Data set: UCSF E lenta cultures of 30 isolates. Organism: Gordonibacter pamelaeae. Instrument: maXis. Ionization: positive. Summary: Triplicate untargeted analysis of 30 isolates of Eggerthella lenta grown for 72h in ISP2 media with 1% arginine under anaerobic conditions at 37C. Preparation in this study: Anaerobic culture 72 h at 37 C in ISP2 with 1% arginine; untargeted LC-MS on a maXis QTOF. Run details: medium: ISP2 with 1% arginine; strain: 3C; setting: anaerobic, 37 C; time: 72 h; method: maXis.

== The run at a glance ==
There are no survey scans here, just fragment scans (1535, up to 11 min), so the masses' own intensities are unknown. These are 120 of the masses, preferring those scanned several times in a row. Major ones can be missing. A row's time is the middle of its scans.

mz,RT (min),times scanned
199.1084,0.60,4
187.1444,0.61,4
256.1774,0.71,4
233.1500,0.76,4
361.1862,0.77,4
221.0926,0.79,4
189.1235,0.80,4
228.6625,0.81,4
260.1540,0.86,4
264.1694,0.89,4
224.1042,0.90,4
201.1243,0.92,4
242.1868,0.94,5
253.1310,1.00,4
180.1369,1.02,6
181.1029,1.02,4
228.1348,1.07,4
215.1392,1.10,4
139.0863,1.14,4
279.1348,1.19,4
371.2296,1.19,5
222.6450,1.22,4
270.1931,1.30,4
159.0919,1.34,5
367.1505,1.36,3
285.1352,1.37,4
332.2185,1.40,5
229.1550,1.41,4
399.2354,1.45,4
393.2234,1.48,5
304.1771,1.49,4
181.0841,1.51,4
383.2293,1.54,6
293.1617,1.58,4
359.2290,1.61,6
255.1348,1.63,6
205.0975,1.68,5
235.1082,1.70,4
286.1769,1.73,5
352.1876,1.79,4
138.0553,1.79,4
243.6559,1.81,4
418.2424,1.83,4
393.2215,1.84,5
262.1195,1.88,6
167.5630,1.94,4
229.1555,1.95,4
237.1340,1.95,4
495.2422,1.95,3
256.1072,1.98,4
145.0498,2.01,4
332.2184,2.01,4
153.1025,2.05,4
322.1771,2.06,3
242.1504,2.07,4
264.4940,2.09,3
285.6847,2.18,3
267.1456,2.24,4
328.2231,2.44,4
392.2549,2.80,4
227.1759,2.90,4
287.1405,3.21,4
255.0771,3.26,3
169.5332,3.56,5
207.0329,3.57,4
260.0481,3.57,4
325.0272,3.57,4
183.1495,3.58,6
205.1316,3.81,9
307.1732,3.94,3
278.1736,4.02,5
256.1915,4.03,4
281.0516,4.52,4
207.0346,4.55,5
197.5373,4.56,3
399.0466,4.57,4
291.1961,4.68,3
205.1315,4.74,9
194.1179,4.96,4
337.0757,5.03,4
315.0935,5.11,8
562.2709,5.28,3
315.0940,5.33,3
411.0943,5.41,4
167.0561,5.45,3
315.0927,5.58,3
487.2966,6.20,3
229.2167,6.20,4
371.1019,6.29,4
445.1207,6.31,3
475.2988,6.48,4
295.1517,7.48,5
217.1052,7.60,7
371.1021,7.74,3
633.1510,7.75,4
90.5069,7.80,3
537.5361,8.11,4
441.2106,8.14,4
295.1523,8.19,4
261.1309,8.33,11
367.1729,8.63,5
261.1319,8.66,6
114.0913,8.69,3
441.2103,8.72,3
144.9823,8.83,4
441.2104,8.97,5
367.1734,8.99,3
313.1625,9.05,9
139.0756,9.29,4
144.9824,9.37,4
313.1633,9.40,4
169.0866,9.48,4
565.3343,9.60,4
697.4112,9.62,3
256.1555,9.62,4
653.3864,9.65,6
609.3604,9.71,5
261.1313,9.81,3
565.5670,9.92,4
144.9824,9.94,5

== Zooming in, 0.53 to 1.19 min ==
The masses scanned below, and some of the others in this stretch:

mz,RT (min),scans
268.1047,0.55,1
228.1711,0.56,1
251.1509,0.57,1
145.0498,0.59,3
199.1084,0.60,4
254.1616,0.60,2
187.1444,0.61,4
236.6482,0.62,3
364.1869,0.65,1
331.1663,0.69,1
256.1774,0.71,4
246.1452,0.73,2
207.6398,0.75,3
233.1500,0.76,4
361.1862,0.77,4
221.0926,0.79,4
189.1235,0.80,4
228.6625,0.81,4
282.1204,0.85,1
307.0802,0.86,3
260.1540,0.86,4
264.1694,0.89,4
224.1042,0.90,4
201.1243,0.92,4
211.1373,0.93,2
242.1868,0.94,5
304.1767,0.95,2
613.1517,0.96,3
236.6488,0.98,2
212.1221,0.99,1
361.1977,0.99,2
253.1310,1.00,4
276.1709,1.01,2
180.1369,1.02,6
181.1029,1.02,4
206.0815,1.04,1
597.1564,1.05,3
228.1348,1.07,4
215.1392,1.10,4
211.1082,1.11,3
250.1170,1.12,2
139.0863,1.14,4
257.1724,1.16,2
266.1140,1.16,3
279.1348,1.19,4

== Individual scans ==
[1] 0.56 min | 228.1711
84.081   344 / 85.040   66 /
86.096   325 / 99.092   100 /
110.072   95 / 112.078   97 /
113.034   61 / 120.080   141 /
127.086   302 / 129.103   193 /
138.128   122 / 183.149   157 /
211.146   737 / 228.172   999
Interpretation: Likely formula C11H21N3O2 ([M+H]+, ion C11H22N3O2+). (p = 0.76).
Annotated peaks:
84.081 C5H10N+
85.040 C3H5N2O+
86.096 C5H12N+
99.092 C5H11N2+
110.072 C5H8N3+
113.034 C4H5N2O2+
120.080 C8H10N+
127.086 C6H11N2O+
129.103 C6H13N2O+ (loss of C5H9NO)
138.128 C9H16N+ (loss of C2H6N2O2)
183.149 C10H19N2O+ (loss of CH3NO)
211.146 C11H19N2O2+ (loss of NH3)
228.172 C11H22N3O2+ precursor
Candidates for C11H21N3O2 [M+H]+, with the chance of each:
CC(C)CC1NC(=O)C(CCCN)NC1=O (in silico) 6%
3-(4-aminobutyl)-6-propan-2-ylpiperazine-2,5-dione, CC(C)C1NC(=O)C(CCCCN)NC1=O (in silico) 4%
something else 90%

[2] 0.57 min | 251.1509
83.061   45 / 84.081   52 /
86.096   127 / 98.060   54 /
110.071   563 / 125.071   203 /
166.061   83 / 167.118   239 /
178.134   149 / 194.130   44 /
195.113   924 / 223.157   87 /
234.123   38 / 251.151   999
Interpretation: Likely formula C12H18N4O2 ([M+H]+, ion C12H19N4O2+). (p = 0.84). Likely class: Carboxylic acids and derivatives.
Annotated peaks:
83.061 C4H7N2+
84.081 C5H10N+
86.096 C5H12N+
98.060 C5H8NO+
110.071 C5H8N3+
125.071 C6H9N2O+
166.061 C7H8N3O2+ (loss of C5H11N)
167.118 C9H15N2O+ (loss of C3H4N2O)
178.134 C10H16N3+ (loss of C2H3NO2)
194.130 C10H16N3O+ (loss of C2H3NO)
195.113 C10H15N2O2+ (loss of C2H4N2)
223.157 C11H19N4O+ (loss of CO)
234.123 C12H16N3O2+ (loss of NH3)
251.151 C12H19N4O2+ precursor
Candidates for C12H18N4O2 [M+H]+, with the chance of each:
Cyclo(histidyl-leucyl), CC(C)CC1NC(=O)C(Cc2cnc[nH]2)NC1=O 37%
something else 63%

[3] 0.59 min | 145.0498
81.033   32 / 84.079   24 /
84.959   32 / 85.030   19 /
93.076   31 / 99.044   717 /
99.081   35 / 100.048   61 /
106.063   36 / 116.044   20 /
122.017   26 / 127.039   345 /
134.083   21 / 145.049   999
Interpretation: Ion formula C6H9O4+; adduct and structure open. This scan alone may not settle the call. (p = 0.98).
Annotated peaks:
81.033 C5H5O+ (loss of CH2O2 + H2O)
99.044 C5H7O2+ (loss of CH2O2)
127.039 C6H7O3+ (loss of H2O)
145.049 C6H9O4+ precursor

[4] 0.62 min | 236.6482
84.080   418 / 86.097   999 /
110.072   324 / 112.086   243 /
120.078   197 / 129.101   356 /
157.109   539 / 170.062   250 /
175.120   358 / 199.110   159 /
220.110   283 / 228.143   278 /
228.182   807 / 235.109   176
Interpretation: Unknown.

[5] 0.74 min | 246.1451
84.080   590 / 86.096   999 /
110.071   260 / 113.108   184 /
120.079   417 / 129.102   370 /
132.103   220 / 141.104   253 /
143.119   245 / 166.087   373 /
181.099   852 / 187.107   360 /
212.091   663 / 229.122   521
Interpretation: Ion formula C10H20N3O4+; adduct and structure open. This scan alone may not settle the call.

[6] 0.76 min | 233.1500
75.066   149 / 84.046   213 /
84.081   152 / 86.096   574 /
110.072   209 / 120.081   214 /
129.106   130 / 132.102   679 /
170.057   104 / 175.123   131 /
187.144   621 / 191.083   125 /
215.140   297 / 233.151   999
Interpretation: Likely formula C10H20N2O4 ([M+H]+, ion C10H21N2O4+). (p = 0.95). Likely class: Carboxylic acids and derivatives.
Annotated peaks:
84.046 C4H6NO+
84.081 C5H10N+
86.096 C5H12N+
120.081 C8H10N+
132.102 C6H14NO2+
187.144 C9H19N2O2+ (loss of CH2O2)
215.140 C10H19N2O3+ (loss of H2O)
233.151 C10H21N2O4+ precursor
Candidates for C10H20N2O4 [M+H]+, with the chance of each:
Threonylleucine, CC(C)CC(NC(=O)C(N)C(C)O)C(=O)O 6%
Thr-Ile, CCC(C)C(NC(=O)C(N)C(C)O)C(=O)O 4%
something else 90%

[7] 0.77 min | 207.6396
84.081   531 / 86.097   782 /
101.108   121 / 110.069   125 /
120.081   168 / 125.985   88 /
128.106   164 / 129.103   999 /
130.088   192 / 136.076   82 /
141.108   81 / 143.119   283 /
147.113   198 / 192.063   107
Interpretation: Unknown.

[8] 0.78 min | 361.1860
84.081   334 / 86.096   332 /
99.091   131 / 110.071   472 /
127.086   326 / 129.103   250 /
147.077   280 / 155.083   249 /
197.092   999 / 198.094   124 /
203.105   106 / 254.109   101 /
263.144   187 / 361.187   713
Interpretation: Fragments with one fitting formula: 147.077 C5H11N2O3+, 110.071 C5H8N3+, 99.091 C5H11N2+, 86.096 C5H12N+, 84.081 C5H10N+.

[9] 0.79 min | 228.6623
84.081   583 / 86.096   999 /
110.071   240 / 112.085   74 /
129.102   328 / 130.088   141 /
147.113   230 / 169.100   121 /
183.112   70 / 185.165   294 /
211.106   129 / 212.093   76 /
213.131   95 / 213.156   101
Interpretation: Not annotated.

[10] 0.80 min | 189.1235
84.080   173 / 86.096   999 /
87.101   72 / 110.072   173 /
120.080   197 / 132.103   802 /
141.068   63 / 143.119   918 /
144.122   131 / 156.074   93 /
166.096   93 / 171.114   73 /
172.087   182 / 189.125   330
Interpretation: C8H16N2O3, [M+H]+: Gly-Leu or an isomer (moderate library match). CC(C)CC(NC(=O)CN)C(=O)O Ambiguous: Gly-Ile (CCC(C)C(NC(=O)CN)C(=O)O) fits too. (Organic acids and derivatives > Carboxylic acids and derivatives).
Annotated peaks:
86.096 C5H12N+
132.103 C6H14NO2+ (loss of C2H3NO)
143.119 C7H15N2O+ (loss of CH2O2)
171.114 C8H15N2O2+ (loss of H2O)
189.125 C8H17N2O3+ precursor

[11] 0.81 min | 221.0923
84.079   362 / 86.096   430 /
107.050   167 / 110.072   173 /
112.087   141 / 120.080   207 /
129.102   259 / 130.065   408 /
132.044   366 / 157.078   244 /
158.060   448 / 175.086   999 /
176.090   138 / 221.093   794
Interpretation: Likely formula C11H12N2O3 ([M+H]+, ion C11H13N2O3+). (p = 0.84).
Annotated peaks:
107.050 C7H7O+
120.080 C8H10N+
130.065 C9H8N+ (loss of C2H5NO3)
132.044 C8H6NO+ (loss of C3H7NO2)
158.060 C10H8NO+ (loss of CH5NO2)
175.086 C10H11N2O+ (loss of CH2O2)
221.093 C11H13N2O3+ precursor
Candidates for C11H12N2O3 [M+H]+, with the chance of each:
Oxindolylalanine, NC(CC1C(=O)Nc2ccccc21)C(=O)O 43%
something else 57%

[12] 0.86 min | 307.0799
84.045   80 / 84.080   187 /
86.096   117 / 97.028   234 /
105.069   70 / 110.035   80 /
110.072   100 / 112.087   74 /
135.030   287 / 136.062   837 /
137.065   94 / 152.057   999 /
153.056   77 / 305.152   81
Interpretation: Fragments with one fitting formula: 153.056 C8H9O3+, 112.087 C5H10N3+, 86.096 C5H12N+, 84.080 C5H10N+, 84.045 C4H6NO+.

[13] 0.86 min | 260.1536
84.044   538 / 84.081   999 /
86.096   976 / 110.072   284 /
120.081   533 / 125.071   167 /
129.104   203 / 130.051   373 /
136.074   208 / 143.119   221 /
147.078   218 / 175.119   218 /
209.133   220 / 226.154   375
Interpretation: Fragments with one fitting formula: 86.096 C5H12N+, 84.081 C5H10N+, 84.044 C4H6NO+.

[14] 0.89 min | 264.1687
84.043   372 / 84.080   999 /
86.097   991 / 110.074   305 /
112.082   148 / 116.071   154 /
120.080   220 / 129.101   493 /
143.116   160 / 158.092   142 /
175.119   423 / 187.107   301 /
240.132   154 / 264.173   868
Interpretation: Fragments with one fitting formula: 158.092 C6H12N3O2+, 116.071 C5H10NO2+, 86.097 C5H12N+, 84.080 C5H10N+.

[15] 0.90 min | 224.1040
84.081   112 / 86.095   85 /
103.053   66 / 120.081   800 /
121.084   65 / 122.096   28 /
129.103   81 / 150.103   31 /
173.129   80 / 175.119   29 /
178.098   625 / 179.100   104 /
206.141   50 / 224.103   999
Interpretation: Tentative composition C10H14N3O3+. This scan alone may not settle the call. (p = 0.73).
Annotated peaks:
84.081 C5H10N+
103.053 C8H7+
120.081 C8H10N+
178.098 C9H12N3O+ (loss of CH2O2)
224.103 C10H14N3O3+ precursor

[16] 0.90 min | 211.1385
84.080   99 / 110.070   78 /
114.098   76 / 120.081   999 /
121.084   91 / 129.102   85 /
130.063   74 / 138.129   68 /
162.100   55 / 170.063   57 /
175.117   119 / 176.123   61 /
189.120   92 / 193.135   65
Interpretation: Neutral losses: 2 H2O to 175.117.

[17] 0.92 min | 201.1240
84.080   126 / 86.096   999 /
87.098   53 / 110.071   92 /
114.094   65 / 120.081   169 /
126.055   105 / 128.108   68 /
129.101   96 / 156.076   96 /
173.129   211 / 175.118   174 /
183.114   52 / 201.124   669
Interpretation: Likely formula C9H16N2O3 ([M+H]+, ion C9H17N2O3+). (p = 0.83). Likely class: Carboxylic acids and derivatives.
Annotated peaks:
86.096 C5H12N+
120.081 C8H10N+
126.055 C6H8NO2+ (loss of C3H9NO)
128.108 C7H14NO+ (loss of C2H3NO2)
129.101 C6H13N2O+ (loss of C3H4O2)
173.129 C8H17N2O2+ (loss of CO)
183.114 C9H15N2O2+ (loss of H2O)
201.124 C9H17N2O3+ precursor
Candidates for C9H16N2O3 [M+H]+, with the chance of each:
CC(C)CC1N=C(O)C(CO)N=C1O 14%
Cyclo-(Ile-Ser), CCC(C)C1NC(=O)C(CO)NC1=O 3%
something else 83%

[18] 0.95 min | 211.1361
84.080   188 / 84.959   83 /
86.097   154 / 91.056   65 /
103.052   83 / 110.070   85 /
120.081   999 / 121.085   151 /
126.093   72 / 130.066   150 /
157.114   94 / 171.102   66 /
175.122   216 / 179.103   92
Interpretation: Unknown.

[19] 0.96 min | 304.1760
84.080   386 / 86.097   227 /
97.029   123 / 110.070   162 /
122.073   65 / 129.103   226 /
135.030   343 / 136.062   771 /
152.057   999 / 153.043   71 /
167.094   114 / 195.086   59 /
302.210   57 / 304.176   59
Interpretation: Tentative composition C14H26NO6+. This spectrum alone may not be enough to confirm it. Some main peaks are unassigned, so the spectrum may be mixed.

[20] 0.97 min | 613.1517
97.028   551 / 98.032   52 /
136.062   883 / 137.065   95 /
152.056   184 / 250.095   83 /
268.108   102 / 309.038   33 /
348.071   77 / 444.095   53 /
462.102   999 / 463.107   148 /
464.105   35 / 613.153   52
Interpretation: Ion formula C20H26N10O11P+; adduct and structure open. (p = 0.99). Likely class: Purine nucleotides.
Annotated peaks:
97.028 C5H5O2+
136.062 C5H6N5+
613.153 C20H26N10O11P+ precursor

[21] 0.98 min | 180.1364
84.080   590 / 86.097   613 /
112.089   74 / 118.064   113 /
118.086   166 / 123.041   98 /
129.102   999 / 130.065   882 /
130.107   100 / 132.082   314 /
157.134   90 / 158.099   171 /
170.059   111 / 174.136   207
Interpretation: Fragments with one fitting formula: 118.086 C5H12NO2+, 86.097 C5H12N+, 84.080 C5H10N+.

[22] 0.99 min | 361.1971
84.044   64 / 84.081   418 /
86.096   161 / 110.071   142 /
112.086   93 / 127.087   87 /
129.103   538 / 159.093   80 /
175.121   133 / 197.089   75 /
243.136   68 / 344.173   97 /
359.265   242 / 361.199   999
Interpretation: Tentative composition C17H25N6O3+. (p = 0.51).
Annotated peaks:
84.044 C4H6NO+
84.081 C5H10N+
86.096 C5H12N+
110.071 C5H8N3+
127.087 C6H11N2O+
129.103 C6H13N2O+
159.093 C10H11N2+
243.136 C12H15N6+
344.173 C17H22N5O3+ (loss of NH3)
361.199 C17H25N6O3+ precursor
Candidates for C17H24N6O3 [M+H]+, with the chance of each:
N=C(N)NCCCC(N)C(=O)NC(Cc1c[nH]c2ccccc12)C(=O)O 43%
something else 57%

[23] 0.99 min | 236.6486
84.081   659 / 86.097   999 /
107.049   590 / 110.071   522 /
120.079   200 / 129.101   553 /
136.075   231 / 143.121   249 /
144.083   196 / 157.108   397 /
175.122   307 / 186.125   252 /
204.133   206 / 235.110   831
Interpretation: No confident match or formula.

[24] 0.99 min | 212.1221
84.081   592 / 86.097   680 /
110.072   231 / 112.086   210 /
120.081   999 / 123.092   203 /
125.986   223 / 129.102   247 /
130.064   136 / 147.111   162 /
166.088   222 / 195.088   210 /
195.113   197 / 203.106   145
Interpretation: Likely formula C10H17N3S ([M+H]+, ion C10H18N3S+). (p = 0.83).
Annotated peaks:
84.081 C5H10N+
86.097 C5H12N+
110.072 C5H8N3+
112.086 C5H10N3+
120.081 C8H10N+ (loss of C2H8N2S)
123.092 C7H11N2+ (loss of C3H7NS)
Candidates for C10H17N3S [M+H]+, with the chance of each:
Pramipexole, CCCNC1CCc2nc(N)sc2C1 23%
something else 77%

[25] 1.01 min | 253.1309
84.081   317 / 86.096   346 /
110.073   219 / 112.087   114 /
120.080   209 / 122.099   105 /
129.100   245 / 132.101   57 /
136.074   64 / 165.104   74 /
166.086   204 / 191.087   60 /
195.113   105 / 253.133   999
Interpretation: Fragments with one fitting formula: 86.096 C5H12N+, 84.081 C5H10N+.

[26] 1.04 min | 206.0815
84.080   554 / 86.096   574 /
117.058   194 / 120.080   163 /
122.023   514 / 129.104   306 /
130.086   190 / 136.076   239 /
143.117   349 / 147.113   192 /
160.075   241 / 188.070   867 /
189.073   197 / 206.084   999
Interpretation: Neutral losses: H2O to 188.070, CH2O2 to 160.075. Fragments with one fitting formula: 136.076 C8H10NO+, 84.080 C5H10N+.

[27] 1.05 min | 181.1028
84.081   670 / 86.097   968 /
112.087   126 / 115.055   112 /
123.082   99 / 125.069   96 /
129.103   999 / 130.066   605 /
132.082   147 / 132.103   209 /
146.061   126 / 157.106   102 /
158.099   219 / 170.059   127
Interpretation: Fragments with one fitting formula: 132.103 C6H14NO2+, 115.055 C9H7+.

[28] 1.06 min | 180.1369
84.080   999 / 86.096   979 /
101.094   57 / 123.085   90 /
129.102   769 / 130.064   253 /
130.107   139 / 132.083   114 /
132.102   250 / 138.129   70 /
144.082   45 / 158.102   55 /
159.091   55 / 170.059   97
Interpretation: Fragments with one fitting formula: 86.096 C5H12N+, 84.080 C5H10N+.

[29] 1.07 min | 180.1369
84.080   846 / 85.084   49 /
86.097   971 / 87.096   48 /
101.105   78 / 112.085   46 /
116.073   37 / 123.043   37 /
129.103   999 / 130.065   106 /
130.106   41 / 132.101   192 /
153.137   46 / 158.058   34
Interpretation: Fragments with one fitting formula: 86.097 C5H12N+, 84.080 C5H10N+.

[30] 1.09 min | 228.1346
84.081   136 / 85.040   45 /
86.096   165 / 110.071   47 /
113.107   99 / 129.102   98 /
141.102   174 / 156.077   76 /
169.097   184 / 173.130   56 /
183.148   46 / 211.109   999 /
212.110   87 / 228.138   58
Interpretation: Likely formula C10H17N3O3 ([M+H]+, ion C10H18N3O3+). (p = 0.86). Likely class: Carboxylic acids and derivatives.
Annotated peaks:
84.081 C5H10N+
85.040 C3H5N2O+
86.096 C5H12N+
110.071 C5H8N3+
113.107 C6H13N2+
129.102 C6H13N2O+ (loss of C4H5NO2)
141.102 C7H13N2O+ (loss of C3H5NO2)
156.077 C6H10N3O2+ (loss of C4H8O)
169.097 C8H13N2O2+ (loss of C2H5NO)
173.130 C8H17N2O2+ (loss of C2HNO)
211.109 C10H15N2O3+ (loss of NH3)
Candidates for C10H17N3O3 [M+H]+, with the chance of each:
Cordycedipeptide A, CCC(C)C1NC(=O)C(CC(N)=O)NC1=O 39%
CC(C)CC1NC(=O)C(CC(N)=O)NC1=O 20%
something else 41%

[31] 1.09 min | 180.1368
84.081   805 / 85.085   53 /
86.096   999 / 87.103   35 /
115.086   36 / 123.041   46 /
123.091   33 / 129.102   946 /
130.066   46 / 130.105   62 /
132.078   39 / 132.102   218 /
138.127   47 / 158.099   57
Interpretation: Fragments with one fitting formula: 86.096 C5H12N+, 84.081 C5H10N+.

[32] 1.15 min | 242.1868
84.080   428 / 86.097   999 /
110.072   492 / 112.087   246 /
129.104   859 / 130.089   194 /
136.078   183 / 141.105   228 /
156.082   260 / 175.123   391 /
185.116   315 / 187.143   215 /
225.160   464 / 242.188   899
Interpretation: Tentative composition C12H24N3O2+. (p = 0.86). Likely class: Carboxylic acids and derivatives.
Annotated peaks:
84.080 C5H10N+
86.097 C5H12N+
110.072 C5H8N3+
112.087 C5H10N3+
175.123 C11H15N2+
187.143 C9H19N2O2+ (loss of C3H5N)
225.160 C12H21N2O2+ (loss of NH3)
242.188 C12H24N3O2+ precursor
Candidates for C12H25N3O3 [M+H-H2O]+, with the chance of each:
H-Lys-Leu-OH, CC(C)CC(NC(=O)C(N)CCCCN)C(=O)O 14%
something else 86%

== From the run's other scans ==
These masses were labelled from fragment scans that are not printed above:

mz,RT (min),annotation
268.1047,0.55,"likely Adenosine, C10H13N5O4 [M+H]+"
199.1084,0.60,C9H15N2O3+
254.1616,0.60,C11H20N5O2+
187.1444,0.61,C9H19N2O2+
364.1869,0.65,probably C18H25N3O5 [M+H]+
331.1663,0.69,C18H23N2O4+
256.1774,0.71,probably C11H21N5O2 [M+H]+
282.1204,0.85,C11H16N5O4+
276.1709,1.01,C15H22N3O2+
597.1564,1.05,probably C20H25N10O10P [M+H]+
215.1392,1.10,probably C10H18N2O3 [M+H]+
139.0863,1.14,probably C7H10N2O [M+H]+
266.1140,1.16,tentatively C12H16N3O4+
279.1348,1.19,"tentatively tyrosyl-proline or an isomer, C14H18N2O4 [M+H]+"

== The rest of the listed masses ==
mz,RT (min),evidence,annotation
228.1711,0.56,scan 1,probably C11H21N3O2 [M+H]+
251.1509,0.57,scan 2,probably C12H18N4O2 [M+H]+
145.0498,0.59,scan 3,probably C6H9O4+
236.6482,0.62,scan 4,unknown
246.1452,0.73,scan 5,probably C10H20N3O4+
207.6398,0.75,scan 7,unknown
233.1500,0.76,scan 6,probably C10H20N2O4 [M+H]+
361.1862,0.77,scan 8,unknown
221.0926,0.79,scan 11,probably C11H12N2O3 [M+H]+
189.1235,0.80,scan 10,"tentatively Gly-Leu or an isomer, C8H16N2O3 [M+H]+"
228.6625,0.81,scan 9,unknown
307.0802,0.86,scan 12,unknown
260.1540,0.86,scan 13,unknown
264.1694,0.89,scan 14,unknown
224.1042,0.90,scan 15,tentatively C10H14N3O3+
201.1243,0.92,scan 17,probably C9H16N2O3 [M+H]+
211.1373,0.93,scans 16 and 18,unknown
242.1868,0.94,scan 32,tentatively C12H24N3O2+
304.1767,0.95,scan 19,tentatively C14H26NO6+ (the spectrum may be mixed)
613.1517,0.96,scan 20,C20H26N10O11P+
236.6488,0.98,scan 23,unknown
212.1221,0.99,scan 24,probably C10H17N3S [M+H]+
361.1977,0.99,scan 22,tentatively C17H25N6O3+
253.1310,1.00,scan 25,unknown
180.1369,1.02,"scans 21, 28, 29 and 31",unknown
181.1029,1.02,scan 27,unknown
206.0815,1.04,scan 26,unknown
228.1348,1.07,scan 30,probably C10H17N3O3 [M+H]+
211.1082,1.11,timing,probably [M+H-NH3]+ of the molecule that gives 228.1348 (C10H17N3O3)
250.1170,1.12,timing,probably [M+Na]+ of the molecule that gives 228.1348 (C10H17N3O3)
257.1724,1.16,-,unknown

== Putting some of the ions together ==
- At 1.07 min, 3 masses probably come from one molecule, C10H17N3O3: 228.1348 [M+H]+, 250.1170 [M+Na]+ and 211.1082 [M+H-NH3]+.